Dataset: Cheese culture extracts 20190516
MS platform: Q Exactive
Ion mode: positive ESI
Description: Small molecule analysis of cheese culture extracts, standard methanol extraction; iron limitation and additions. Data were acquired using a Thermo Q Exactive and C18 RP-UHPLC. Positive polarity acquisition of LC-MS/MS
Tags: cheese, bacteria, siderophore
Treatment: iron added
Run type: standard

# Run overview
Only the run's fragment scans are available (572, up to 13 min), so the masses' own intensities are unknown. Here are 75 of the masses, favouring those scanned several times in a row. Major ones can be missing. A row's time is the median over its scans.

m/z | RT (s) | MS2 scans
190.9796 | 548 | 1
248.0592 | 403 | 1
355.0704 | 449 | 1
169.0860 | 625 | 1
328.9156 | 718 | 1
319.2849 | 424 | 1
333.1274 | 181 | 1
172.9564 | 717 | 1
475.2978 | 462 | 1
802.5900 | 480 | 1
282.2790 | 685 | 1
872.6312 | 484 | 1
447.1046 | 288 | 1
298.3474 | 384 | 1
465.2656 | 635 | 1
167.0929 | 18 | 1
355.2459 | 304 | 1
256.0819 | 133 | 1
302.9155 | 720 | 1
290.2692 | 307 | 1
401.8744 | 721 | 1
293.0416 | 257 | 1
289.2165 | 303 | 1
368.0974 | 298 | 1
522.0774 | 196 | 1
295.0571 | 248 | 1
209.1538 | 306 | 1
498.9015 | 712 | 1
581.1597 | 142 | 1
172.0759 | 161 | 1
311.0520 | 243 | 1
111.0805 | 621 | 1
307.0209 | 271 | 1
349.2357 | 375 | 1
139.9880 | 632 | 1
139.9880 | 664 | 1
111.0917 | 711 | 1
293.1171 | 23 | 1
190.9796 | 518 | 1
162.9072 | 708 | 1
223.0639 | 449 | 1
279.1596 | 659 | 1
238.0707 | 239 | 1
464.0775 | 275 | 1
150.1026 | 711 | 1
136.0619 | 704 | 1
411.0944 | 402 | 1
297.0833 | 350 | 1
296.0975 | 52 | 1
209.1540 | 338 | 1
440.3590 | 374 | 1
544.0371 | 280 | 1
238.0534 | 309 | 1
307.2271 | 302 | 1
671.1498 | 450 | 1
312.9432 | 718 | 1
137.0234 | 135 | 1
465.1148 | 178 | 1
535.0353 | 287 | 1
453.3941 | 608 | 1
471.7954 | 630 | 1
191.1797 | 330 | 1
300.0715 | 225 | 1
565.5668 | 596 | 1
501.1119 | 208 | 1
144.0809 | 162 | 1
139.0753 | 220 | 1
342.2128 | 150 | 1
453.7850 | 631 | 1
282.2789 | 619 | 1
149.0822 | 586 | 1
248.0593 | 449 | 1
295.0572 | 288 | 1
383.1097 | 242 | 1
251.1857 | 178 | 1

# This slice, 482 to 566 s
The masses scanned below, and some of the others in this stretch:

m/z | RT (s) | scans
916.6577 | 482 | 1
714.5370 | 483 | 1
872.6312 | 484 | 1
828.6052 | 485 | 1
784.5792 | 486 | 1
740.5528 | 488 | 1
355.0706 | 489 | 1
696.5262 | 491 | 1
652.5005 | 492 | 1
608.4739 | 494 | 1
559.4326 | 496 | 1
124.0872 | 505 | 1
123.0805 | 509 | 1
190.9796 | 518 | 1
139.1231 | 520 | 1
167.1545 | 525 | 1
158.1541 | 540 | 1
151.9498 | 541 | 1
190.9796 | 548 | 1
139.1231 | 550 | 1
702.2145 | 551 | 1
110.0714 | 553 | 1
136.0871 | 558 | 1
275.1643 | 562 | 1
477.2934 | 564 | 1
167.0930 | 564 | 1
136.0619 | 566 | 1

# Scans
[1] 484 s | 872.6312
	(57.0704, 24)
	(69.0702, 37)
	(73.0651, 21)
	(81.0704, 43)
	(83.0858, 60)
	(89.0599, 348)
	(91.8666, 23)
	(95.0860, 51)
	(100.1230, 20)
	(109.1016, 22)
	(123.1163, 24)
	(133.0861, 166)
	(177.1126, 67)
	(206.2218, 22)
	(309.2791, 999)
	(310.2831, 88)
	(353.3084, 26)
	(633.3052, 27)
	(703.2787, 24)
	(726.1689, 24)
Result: Ion C44H90NO15+, likely [M+NH4]+ of C44H86O15; structure open. Confidence 0.91.
Chance of each structure for C44H86O15 [M+NH4]+:
- 0.20 CCCCCCCCC=CCCCCCCCC(=O)OCCOCCOCCOCCOCCOCCOCCOCCOCCOCCOCCOCCOCCO (in silico)
- 0.80 none of these

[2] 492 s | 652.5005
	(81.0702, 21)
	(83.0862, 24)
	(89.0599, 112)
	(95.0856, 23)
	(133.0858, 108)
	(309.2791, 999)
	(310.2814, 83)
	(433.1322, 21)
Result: Tentatively CCCCCCCCC=CCCCCCCCC(=O)OCCOCCOCCOCCOCCOCCOCCOCCO or a related isomer (C34H66O10, [M+NH4]+). Confidence 0.53. Class: Fatty Acyls.
Chance of each structure for C34H66O10 [M+NH4]+:
- 0.35 CCCCCCCCC=CCCCCCCCC(=O)OCCOCCOCCOCCOCCOCCOCCOCCO
- 0.65 none of these

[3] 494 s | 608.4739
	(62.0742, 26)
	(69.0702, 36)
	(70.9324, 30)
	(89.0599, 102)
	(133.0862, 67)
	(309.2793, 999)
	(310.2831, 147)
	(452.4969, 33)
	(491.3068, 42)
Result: Ion C32H66NO9+, likely [M+NH4]+ of C32H62O9; structure open. Confidence 0.99.
Chance of each structure for C32H62O9 [M+NH4]+:
- 0.21 CCCCCCCCC=CCCCCCCCC(=O)OCCOCCOCCOCCOCCOCCOCCO (in silico)
- 0.79 none of these

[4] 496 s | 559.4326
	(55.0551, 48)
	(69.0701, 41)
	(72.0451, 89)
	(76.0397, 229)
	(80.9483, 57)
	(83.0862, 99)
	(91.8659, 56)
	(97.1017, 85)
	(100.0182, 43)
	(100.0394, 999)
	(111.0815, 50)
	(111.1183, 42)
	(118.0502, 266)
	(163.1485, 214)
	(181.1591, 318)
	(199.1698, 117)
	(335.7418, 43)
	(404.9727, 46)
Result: Low-mass fragments fit 163.1485 C12H19+, 118.0502 C4H8NO3+, 100.0394 C4H6NO2+, 83.0862 C6H11+, 76.0397 C2H6NO2+. Candidate ion formulas, none certain: C30H59N2O7+, score 0.50. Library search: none.

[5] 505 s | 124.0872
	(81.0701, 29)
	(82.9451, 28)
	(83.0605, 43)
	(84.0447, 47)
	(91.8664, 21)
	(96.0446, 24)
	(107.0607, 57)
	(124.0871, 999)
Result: Losses from the precursor: NH3 to 107.0607. Ion formula probably C6H10N3+. The call may need more than this one scan.

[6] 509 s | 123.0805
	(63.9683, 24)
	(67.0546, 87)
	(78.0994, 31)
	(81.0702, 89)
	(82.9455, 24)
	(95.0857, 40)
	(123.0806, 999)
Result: Losses from the precursor: CO to 95.0857, C2H2O to 81.0702. Ion C8H11O+, likely [M+H]+ of C8H10O; structure open. Confidence 0.77.
Chance of each structure for C8H10O [M+H]+:
- 0.09 2-Methylbenzyl alcohol, Cc1ccccc1CO
- 0.04 3-methylbenzyl alcohol, Cc1cccc(CO)c1
- 0.04 2-Phenylethanol, OCCc1ccccc1
- 0.03 1-Phenylethanol, CC(O)c1ccccc1
- 0.80 none of these

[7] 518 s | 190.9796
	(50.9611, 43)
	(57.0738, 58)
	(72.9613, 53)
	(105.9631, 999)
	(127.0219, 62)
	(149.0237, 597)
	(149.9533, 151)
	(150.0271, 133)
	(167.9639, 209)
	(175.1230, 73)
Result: Likely inorganic or metal-containing ion. Confidence 0.80.

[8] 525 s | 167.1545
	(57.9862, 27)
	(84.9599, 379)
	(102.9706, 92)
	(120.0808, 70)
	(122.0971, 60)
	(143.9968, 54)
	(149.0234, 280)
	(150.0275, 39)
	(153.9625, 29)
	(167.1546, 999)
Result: Losses from the precursor: C2H7N to 122.0971. Low-mass fragments fit 122.0971 C8H12N+. No confident formula. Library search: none.

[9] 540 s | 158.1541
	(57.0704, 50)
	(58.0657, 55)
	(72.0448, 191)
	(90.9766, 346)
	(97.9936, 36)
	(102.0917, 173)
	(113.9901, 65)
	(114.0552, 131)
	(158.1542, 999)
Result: Losses from the precursor: C4H8 to 102.0917. Ion formula probably C9H20NO+.

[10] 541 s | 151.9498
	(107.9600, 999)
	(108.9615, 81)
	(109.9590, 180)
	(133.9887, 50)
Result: Likely inorganic or metal-containing ion. Confidence 0.80.

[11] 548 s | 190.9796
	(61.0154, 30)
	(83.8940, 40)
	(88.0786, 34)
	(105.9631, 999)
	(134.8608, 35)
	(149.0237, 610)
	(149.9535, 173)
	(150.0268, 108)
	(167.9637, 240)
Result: Likely inorganic or metal-containing ion. Confidence 0.80.

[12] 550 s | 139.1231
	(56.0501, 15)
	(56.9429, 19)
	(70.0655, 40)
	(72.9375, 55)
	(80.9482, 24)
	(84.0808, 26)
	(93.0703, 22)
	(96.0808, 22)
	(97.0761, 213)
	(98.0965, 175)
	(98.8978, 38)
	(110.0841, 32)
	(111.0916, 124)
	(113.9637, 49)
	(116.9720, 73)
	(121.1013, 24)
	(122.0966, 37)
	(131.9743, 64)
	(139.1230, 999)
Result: Composition C8H15N2+; not identified further. Confidence 0.96.

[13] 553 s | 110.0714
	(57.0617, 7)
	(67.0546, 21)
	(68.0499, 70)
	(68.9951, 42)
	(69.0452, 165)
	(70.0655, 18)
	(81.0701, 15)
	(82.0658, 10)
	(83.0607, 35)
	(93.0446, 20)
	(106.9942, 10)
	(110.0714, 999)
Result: Composition C5H8N3+; not identified further. Confidence 1.00.

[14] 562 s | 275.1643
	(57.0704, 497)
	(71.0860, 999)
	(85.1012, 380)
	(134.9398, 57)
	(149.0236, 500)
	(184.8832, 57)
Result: Composition C17H23O3+; not identified further. Confidence 1.00.

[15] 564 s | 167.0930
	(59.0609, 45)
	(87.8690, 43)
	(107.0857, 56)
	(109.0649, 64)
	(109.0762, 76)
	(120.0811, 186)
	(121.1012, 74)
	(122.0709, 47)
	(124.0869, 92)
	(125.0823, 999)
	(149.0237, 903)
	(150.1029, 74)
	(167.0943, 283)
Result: Losses from the precursor: C2H2O to 125.0823. Ion C7H11N4O+, likely [M+H]+ of C7H10N4O; structure open.

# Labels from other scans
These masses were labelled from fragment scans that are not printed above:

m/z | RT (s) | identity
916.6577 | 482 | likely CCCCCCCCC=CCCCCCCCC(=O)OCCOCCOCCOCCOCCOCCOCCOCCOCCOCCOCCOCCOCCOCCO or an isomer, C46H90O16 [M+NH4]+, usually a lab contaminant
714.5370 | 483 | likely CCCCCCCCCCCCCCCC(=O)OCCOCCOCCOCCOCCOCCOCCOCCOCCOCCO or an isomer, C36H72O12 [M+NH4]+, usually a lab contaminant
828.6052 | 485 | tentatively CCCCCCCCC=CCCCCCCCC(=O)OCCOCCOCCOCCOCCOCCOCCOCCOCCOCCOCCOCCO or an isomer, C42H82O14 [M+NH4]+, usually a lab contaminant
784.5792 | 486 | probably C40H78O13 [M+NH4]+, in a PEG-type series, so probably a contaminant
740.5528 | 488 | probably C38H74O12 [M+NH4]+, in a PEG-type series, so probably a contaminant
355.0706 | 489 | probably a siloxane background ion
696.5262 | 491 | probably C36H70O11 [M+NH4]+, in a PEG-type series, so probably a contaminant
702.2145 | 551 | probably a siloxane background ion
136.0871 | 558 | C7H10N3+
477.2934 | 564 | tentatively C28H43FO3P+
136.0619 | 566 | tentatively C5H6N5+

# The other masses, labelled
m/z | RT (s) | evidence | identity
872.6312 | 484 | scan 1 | probably C44H86O15 [M+NH4]+, in a PEG-type series, so probably a contaminant
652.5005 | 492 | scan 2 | tentatively CCCCCCCCC=CCCCCCCCC(=O)OCCOCCOCCOCCOCCOCCOCCOCCO or an isomer, C34H66O10 [M+NH4]+, usually a lab contaminant
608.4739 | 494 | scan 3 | probably C32H62O9 [M+NH4]+, in a PEG-type series, so probably a contaminant
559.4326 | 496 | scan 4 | unknown
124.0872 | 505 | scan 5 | tentatively C6H10N3+
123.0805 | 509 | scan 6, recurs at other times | probably C8H10O [M+H]+ (perhaps background, or a peak's tail)
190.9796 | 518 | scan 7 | probably an inorganic or metal-containing ion
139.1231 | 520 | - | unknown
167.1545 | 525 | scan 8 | unknown
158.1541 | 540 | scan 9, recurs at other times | tentatively C9H20NO+ (perhaps background, or a peak's tail)
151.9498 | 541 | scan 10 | probably an inorganic or metal-containing ion
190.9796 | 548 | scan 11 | probably an inorganic or metal-containing ion
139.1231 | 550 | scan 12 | C8H15N2+
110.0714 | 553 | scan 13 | C5H8N3+
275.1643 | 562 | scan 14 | C17H23O3+
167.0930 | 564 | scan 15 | probably C7H10N4O [M+H]+